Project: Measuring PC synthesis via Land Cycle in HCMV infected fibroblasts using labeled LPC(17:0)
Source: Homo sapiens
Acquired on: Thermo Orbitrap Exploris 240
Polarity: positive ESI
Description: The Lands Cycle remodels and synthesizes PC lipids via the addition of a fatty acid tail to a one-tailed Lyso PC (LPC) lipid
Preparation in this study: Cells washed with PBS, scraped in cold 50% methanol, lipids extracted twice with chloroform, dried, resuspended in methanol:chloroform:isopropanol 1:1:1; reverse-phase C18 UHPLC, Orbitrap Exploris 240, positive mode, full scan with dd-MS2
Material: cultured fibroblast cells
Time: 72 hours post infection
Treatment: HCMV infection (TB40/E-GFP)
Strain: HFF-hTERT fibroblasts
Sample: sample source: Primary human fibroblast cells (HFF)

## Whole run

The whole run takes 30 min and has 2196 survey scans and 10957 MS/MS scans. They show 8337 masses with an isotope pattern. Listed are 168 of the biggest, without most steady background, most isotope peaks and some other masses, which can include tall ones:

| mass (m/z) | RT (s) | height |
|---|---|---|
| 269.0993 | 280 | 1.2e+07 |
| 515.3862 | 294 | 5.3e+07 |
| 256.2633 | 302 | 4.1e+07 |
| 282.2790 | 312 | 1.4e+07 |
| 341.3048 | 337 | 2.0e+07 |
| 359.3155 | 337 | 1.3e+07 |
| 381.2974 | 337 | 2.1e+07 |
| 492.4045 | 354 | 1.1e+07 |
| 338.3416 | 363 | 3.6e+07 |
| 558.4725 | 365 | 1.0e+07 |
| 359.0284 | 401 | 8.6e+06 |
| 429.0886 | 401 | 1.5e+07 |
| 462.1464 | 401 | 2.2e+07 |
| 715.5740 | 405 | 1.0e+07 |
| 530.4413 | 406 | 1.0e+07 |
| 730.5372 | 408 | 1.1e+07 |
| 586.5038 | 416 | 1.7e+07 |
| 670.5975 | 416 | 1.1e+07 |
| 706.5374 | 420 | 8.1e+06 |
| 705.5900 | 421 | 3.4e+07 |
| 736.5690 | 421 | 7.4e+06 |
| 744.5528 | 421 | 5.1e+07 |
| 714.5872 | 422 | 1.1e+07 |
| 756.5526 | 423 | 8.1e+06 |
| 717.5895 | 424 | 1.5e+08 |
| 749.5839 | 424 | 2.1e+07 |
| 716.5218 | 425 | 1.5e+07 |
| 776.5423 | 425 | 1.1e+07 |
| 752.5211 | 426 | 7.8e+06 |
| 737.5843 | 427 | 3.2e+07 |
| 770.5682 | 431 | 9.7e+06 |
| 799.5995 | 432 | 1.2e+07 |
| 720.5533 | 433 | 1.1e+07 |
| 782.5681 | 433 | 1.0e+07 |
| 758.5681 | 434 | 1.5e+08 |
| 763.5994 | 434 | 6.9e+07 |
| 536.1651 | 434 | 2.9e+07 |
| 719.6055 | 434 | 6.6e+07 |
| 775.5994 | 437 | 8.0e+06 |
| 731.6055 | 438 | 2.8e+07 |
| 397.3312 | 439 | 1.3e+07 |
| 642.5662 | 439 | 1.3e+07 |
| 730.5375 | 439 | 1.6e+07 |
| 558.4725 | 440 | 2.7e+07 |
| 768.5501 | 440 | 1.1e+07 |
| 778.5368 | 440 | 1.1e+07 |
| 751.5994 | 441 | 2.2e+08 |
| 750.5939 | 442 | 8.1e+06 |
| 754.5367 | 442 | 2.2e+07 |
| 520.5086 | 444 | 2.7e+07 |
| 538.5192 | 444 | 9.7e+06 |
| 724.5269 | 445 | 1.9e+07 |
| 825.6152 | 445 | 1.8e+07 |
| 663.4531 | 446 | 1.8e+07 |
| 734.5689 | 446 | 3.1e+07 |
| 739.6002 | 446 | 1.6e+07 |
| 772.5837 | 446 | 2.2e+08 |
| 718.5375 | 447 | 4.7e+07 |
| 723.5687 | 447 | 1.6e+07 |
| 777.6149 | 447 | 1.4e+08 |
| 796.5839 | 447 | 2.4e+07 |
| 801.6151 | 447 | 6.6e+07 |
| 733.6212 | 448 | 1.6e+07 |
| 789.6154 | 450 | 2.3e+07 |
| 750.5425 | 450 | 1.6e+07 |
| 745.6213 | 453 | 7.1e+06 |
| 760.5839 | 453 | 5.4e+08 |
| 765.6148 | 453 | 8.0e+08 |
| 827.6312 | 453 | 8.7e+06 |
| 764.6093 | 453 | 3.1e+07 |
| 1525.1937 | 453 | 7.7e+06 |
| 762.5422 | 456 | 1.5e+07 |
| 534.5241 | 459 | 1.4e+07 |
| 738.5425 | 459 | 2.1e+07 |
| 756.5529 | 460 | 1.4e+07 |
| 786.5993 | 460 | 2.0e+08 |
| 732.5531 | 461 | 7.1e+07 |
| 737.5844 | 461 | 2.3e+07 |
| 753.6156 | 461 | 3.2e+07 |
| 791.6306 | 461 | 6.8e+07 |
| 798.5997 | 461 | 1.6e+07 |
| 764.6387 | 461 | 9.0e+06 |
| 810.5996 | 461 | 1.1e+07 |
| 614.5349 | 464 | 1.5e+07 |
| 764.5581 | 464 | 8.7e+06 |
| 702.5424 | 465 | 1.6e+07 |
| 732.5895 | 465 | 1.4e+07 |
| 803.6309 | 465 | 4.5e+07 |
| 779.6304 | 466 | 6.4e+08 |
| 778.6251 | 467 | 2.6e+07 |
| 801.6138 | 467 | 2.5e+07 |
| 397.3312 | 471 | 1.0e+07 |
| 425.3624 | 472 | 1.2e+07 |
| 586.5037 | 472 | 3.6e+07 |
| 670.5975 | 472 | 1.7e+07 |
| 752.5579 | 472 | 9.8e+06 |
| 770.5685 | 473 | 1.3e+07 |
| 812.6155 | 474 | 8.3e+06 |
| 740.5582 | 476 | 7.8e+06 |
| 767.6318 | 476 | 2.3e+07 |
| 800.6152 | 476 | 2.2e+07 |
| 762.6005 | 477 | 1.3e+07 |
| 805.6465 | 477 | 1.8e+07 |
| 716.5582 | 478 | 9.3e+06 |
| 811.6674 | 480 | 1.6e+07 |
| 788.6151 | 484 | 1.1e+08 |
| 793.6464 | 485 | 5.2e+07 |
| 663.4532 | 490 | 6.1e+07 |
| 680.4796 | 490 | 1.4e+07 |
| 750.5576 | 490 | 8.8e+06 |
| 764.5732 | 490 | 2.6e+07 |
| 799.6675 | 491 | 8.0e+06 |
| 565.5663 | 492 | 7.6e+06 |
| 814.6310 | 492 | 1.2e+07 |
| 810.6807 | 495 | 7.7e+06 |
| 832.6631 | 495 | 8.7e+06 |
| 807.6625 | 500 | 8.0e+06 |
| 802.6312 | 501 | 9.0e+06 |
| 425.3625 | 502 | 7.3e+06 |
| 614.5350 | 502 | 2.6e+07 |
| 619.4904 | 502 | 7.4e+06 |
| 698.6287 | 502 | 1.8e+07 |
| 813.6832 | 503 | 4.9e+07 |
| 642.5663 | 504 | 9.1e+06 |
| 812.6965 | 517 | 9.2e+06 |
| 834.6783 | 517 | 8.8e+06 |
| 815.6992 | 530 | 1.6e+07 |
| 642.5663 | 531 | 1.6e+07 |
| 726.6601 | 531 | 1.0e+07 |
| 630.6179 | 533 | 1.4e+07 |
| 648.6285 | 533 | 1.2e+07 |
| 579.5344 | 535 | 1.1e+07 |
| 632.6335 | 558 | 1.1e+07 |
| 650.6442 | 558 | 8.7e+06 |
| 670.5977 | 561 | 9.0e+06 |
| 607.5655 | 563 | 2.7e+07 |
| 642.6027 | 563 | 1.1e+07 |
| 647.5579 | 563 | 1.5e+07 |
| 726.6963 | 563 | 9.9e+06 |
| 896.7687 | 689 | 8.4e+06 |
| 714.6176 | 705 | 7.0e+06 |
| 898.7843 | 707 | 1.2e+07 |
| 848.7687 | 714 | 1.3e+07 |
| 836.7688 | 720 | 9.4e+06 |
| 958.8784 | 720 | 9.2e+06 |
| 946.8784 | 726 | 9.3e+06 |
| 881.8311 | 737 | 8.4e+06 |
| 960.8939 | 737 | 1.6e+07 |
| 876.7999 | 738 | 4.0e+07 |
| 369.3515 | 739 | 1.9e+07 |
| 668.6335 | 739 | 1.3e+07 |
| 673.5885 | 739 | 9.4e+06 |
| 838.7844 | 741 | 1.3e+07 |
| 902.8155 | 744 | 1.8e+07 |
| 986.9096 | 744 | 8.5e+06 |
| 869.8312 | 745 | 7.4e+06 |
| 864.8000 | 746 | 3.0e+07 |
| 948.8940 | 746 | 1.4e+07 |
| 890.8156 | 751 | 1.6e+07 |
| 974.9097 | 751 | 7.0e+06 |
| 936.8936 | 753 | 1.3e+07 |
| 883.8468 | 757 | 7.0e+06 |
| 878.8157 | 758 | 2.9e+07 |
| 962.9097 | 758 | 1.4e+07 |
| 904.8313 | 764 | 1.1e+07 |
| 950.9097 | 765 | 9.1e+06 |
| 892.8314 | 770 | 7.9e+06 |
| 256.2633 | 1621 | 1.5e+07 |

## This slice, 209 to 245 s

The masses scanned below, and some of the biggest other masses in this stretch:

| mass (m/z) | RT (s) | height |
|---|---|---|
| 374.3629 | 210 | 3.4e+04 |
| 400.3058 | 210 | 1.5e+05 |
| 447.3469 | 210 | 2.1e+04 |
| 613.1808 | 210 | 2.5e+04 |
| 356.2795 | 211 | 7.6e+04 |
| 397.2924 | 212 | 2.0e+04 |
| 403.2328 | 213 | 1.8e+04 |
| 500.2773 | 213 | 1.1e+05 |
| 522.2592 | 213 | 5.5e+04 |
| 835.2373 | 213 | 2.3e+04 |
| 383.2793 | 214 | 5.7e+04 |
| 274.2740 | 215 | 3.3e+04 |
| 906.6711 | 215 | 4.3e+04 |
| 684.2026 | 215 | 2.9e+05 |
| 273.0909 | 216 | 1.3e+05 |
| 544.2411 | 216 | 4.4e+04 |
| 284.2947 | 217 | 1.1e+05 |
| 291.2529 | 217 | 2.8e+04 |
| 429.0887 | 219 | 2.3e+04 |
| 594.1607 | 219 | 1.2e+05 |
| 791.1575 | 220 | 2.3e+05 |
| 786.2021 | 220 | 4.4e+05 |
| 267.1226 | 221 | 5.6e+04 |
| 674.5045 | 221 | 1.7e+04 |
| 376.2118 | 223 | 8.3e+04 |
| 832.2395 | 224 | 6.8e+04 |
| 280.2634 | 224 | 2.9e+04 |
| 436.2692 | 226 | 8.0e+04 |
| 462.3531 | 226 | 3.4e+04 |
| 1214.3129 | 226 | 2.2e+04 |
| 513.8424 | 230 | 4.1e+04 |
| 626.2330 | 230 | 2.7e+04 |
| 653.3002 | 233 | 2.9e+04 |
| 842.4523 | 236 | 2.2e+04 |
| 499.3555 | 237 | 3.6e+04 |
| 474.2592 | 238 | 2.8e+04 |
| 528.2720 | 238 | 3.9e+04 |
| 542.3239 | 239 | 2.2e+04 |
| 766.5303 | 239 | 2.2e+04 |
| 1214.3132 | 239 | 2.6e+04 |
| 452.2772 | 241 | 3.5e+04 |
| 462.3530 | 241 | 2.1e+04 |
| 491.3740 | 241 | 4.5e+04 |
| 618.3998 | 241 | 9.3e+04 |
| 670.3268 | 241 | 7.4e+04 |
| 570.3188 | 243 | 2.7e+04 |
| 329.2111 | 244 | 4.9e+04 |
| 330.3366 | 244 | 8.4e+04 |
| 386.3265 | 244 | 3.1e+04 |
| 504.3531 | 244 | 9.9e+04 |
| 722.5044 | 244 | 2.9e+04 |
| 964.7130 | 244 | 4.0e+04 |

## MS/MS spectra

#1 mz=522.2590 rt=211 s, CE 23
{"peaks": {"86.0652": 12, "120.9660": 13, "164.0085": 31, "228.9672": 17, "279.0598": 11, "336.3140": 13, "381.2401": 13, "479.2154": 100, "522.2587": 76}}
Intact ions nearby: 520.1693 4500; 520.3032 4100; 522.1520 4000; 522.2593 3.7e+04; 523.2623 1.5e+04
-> C25H42NNaO7P+; most likely C25H42NO7P as [M+Na]+. No structure assigned. Estimated probability 0.77. Likely class: Glycerophospholipids. This scan alone may not settle the call.
Peak formulas, by exact mass:
164.0085 = C2H8NNaO4P+
279.0598 = C8H17NaO7P+
479.2154 = C23H37NaO7P+ (C2H5N lost)
522.2587 = C25H42NNaO7P+ precursor

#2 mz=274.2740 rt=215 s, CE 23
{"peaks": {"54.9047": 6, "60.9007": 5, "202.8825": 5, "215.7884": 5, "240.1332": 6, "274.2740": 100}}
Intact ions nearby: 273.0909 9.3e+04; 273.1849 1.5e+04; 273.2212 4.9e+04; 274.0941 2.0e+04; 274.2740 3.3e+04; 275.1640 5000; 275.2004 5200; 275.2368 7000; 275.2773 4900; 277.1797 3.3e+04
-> Best ion formula, uncertain: C16H36NO2+.

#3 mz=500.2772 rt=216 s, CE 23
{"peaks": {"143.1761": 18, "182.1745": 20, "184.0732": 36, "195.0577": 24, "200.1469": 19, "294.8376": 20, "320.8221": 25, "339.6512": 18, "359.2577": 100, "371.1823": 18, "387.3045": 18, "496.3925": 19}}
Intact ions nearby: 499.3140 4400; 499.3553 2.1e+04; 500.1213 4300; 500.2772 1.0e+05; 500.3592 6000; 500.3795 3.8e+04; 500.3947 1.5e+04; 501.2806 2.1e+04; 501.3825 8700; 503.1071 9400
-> Elutes with scan 1, and together they fit one molecule, C25H42NO7P, as [M+Na]+ there and [M+H]+ here. So this ion is probably C25H43NO7P+.

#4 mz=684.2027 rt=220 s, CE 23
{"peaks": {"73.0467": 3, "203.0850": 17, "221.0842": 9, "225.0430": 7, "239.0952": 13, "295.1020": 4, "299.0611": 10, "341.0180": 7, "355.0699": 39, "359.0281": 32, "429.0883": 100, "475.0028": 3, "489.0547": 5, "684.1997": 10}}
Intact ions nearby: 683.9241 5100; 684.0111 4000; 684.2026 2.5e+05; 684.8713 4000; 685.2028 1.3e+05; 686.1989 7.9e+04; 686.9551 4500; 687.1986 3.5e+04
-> Reads as siloxane background ion. Estimated probability 0.95.

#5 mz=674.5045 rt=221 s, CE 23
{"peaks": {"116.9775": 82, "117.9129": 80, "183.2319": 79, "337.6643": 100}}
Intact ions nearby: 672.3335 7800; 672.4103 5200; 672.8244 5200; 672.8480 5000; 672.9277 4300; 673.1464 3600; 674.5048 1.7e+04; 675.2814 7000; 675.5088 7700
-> Reads as inorganic or metal-containing ion. Estimated probability 0.65.

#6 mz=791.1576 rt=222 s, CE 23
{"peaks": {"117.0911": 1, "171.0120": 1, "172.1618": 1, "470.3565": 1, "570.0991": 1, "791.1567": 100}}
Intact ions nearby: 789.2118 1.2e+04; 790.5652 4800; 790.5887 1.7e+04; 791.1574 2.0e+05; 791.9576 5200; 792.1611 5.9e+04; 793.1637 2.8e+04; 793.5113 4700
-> Best ion formula, uncertain: C40H32NaO16+. Another ion of the same compound would help confirm this.

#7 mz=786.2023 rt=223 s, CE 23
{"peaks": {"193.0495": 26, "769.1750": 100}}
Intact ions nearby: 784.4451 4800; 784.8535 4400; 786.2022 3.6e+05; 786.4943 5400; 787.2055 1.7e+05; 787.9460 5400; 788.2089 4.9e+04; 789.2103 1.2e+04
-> [M+NH4]+ of C40H32O16, probably O=C1OCCOC(=O)c2ccc(cc2)C(=O)OCCOC(=O)c2ccc(cc2)C(=O)OCCOC(=O)c2ccc(cc2)C(=O)OCCOC(=O)c2ccc1cc2. Estimated probability 0.72.
Peak formulas, by exact mass:
193.0495 = C10H9O4+
769.1750 = C40H33O16+ (NH3 lost)
Structure candidates for C40H32O16 [M+NH4]+, most likely first:
0.72 O=C1OCCOC(=O)c2ccc(cc2)C(=O)OCCOC(=O)c2ccc(cc2)C(=O)OCCOC(=O)c2ccc(cc2)C(=O)OCCOC(=O)c2ccc1cc2
0.28 not listed

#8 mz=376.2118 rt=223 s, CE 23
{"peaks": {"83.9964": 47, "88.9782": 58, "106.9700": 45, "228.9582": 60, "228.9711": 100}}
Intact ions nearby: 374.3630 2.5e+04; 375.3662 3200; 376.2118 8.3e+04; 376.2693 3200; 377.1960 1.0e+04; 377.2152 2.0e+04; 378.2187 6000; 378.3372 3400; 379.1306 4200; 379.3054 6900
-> Best ion formula, uncertain: C21H30NO5+. This scan alone may not settle the call. Much of the strong signal is not assigned to this ion.

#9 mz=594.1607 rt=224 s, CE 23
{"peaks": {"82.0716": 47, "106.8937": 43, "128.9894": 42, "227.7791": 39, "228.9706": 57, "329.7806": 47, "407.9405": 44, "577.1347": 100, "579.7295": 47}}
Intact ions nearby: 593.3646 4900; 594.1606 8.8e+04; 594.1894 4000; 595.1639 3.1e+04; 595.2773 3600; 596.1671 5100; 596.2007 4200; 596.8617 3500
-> Best ion formula, uncertain: C30H28NO12+. This scan alone may not settle the call. Much of the strong signal is not assigned to this ion.

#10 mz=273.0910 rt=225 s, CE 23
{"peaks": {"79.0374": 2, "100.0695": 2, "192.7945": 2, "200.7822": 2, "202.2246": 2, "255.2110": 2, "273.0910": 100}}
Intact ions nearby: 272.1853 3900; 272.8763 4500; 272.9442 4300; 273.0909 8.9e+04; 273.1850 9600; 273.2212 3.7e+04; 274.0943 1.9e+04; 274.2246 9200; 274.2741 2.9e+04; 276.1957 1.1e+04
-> Best ion formula, uncertain: C19H13O2+. This scan alone may not settle the call.

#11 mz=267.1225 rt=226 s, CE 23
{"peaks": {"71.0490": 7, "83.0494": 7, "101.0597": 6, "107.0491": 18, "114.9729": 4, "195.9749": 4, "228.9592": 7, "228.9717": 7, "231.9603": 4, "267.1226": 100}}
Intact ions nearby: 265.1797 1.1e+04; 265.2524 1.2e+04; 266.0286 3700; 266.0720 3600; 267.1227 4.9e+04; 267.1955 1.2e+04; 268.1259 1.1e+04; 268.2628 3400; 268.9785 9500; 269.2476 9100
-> Best ion formula, uncertain: C14H19O5+. Estimated probability 0.58.
Peak formulas, by exact mass:
71.0490 = C4H7O+ (C10H12O4 lost)
83.0494 = C5H7O+ (C9H12O4 lost)
101.0597 = C5H9O2+ (C9H10O3 lost)
107.0491 = C7H7O+ (C7H12O4 lost)
267.1226 = C14H19O5+ precursor
Structure candidates for C14H18O5 [M+H]+, most likely first:
0.14 COC1CC(O)C2OC(c3ccccc3)OCC2O1
0.14 Methyl 4,6-O-benzylidene-3-deoxy-a-glucopyranoside, COC1OC2COC(c3ccccc3)OC2CC1O
0.72 not listed

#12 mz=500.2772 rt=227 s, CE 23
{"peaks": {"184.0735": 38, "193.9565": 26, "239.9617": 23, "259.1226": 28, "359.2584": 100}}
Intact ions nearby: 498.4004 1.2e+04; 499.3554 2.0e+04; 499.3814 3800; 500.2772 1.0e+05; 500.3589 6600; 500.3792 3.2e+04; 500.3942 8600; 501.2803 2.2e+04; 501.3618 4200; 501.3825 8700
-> This mass peaks at the same time as that of scan 1, and the two masses fit one molecule, C25H42NO7P, as [M+Na]+ there and [M+H]+ here. The ion is then C25H43NO7P+.
Peak formulas, by exact mass:
184.0735 = C5H15NO4P+
359.2584 = C23H35O3+ (C2H8NO4P lost)

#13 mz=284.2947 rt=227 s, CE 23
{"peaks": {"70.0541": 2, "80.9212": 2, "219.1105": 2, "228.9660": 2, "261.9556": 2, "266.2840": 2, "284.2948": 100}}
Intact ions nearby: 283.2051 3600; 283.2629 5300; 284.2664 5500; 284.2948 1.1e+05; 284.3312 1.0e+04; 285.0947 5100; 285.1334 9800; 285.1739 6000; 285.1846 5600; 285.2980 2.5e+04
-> Best ion formula, uncertain: C18H38NO+.

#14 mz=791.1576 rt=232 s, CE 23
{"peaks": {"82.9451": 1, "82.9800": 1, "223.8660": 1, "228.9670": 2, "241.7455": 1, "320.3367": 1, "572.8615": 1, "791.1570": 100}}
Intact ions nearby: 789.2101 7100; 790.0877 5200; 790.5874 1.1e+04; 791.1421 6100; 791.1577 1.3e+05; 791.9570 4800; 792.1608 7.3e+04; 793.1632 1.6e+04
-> Elutes with scan 7, and together they fit one molecule, C40H32O16, as [M+NH4]+ there and [M+Na]+ here. The ion is then C40H32NaO16+.

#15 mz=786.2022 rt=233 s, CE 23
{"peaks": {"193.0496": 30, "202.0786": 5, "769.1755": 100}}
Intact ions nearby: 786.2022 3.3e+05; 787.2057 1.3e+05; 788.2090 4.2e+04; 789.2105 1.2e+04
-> Tentatively O=C1OCCOC(=O)c2ccc(cc2)C(=O)OCCOC(=O)c2ccc(cc2)C(=O)OCCOC(=O)c2ccc(cc2)C(=O)OCCOC(=O)c2ccc1cc2 (C40H32O16, [M+NH4]+). This scan alone may not settle the call. Estimated probability 0.67.
Peak formulas, by exact mass:
193.0496 = C10H9O4+
769.1755 = C40H33O16+ (NH3 lost)
Structure candidates for C40H32O16 [M+NH4]+, most likely first:
0.67 O=C1OCCOC(=O)c2ccc(cc2)C(=O)OCCOC(=O)c2ccc(cc2)C(=O)OCCOC(=O)c2ccc(cc2)C(=O)OCCOC(=O)c2ccc1cc2
0.33 not listed

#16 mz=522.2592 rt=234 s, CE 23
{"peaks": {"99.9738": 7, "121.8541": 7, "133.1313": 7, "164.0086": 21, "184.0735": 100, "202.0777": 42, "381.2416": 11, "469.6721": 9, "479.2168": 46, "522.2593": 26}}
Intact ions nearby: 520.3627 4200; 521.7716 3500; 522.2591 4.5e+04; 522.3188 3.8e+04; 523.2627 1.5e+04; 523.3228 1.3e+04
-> Best ion formula, uncertain: C25H42NNaO7P+. Estimated probability 0.81. Likely class: Glycerophospholipids. This scan alone may not settle the call.
Peak formulas, by exact mass:
164.0086 = C2H8NNaO4P+
381.2416 = C21H36NO3P+•
479.2168 = C23H37NaO7P+ (C2H5N lost)
522.2593 = C25H42NNaO7P+ precursor

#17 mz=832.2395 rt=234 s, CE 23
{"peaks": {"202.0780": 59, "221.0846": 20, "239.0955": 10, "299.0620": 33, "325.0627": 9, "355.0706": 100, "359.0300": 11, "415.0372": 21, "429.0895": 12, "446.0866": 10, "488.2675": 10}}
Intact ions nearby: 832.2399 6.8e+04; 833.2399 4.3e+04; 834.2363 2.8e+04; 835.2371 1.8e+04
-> Reads as siloxane background ion. Estimated probability 0.95.

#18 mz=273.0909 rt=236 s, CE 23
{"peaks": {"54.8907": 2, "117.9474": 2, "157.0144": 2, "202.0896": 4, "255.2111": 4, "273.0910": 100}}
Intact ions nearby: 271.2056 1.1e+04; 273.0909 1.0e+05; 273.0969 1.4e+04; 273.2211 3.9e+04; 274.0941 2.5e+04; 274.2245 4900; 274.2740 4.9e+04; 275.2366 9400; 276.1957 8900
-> Best ion formula, uncertain: C19H13O2+. This scan alone may not settle the call.

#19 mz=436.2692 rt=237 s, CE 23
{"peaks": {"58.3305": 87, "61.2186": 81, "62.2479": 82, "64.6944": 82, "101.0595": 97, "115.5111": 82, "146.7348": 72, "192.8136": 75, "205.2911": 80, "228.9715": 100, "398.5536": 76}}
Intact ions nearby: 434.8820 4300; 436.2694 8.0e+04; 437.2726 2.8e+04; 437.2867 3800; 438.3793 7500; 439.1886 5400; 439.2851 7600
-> Best ion formula, uncertain: C24H38NO6+. Much of the strong signal is not assigned to this ion.

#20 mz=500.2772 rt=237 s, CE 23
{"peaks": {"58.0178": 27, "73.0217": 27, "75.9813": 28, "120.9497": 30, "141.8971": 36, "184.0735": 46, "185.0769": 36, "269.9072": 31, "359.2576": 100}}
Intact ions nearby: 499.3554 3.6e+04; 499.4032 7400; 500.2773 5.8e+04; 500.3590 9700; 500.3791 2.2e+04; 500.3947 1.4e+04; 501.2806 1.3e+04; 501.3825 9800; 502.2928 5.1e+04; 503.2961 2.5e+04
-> This mass peaks at the same time as that of scan 1, and together they fit one molecule, C25H42NO7P, as [M+Na]+ there and [M+H]+ here. So this ion is probably C25H43NO7P+.

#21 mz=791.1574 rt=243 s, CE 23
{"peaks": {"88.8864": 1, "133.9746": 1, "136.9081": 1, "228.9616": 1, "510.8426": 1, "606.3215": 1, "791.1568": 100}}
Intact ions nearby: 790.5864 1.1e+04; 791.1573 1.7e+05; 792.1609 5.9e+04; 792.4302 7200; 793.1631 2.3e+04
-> This mass peaks at the same time as that of scan 7, and the two masses fit one molecule, C40H32O16, as [M+NH4]+ there and [M+Na]+ here. So this ion is probably C40H32NaO16+.

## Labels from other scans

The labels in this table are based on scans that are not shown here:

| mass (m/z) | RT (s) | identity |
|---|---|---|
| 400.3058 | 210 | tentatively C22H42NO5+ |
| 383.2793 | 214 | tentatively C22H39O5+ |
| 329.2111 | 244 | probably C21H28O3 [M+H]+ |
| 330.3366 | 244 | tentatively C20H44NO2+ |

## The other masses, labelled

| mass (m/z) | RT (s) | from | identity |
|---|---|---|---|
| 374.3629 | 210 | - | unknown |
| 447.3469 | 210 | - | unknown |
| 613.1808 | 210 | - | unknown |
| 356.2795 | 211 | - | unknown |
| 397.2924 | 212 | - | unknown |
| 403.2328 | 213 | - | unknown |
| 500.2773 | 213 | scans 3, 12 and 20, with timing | probably [M+H]+ of the molecule that gives 522.2592 (C25H42NO7P) |
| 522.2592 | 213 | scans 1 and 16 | probably C25H42NO7P [M+Na]+ |
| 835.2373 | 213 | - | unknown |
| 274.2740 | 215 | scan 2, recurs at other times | tentatively C16H36NO2+ (perhaps background, or a peak's tail) |
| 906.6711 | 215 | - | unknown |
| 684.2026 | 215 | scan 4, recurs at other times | probably a siloxane background ion (perhaps background, or a peak's tail) |
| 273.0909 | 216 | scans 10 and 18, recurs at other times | tentatively C19H13O2+ (perhaps background, or a peak's tail) |
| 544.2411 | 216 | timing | probably [M+2Na-H]+ of the molecule that gives 522.2592 (C25H42NO7P) |
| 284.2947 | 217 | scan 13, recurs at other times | tentatively C18H38NO+ (perhaps background, or a peak's tail) |
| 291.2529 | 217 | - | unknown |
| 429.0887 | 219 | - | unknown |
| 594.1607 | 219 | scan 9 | tentatively C30H28NO12+ (the spectrum may be mixed) |
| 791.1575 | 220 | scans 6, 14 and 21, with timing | probably [M+Na]+ of the molecule that gives 786.2021 (C40H32O16), usually a lab contaminant |
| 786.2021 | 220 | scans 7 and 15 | likely O=C1OCCOC(=O)c2ccc(cc2)C(=O)OCCOC(=O)c2ccc(cc2)C(=O)OCCOC(=O)c2ccc(cc2)C(=O)OCCOC(=O)c2ccc1cc2, C40H32O16 [M+NH4]+, usually a lab contaminant |
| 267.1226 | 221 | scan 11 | tentatively C14H19O5+ |
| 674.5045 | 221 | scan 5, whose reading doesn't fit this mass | unknown |
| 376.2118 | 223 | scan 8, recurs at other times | tentatively C21H30NO5+ (the spectrum may be mixed) (perhaps background, or a peak's tail) |
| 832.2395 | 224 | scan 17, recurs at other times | probably a siloxane background ion (perhaps background, or a peak's tail) |
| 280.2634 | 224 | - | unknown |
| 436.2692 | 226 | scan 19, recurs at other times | tentatively C24H38NO6+ (the spectrum may be mixed) (perhaps background, or a peak's tail) |
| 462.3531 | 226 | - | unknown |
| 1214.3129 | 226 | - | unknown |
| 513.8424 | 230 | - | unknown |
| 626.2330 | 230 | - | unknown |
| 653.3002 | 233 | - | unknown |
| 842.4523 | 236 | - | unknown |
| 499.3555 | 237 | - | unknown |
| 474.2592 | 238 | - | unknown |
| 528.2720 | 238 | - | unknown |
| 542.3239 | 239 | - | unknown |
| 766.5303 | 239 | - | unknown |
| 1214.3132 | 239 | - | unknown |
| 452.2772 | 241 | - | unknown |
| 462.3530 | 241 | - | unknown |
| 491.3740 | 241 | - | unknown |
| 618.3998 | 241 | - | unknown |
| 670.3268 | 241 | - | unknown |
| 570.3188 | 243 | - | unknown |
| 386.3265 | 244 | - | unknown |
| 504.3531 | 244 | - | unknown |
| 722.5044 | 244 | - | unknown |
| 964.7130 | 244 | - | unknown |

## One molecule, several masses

- At 213 s, 3 masses probably come from one molecule, C25H42NO7P: 522.2592 [M+Na]+, 500.2773 [M+H]+ and 544.2411 [M+2Na-H]+.
- At 220 s, 2 masses probably come from one molecule, likely O=C1OCCOC(=O)c2ccc(cc2)C(=O)OCCOC(=O)c2ccc(cc2)C(=O)OCCOC(=O)c2ccc(cc2)C(=O)OCCOC(=O)c2ccc1cc2 (C40H32O16), usually a lab contaminant: 786.2021 [M+NH4]+ and 791.1575 [M+Na]+.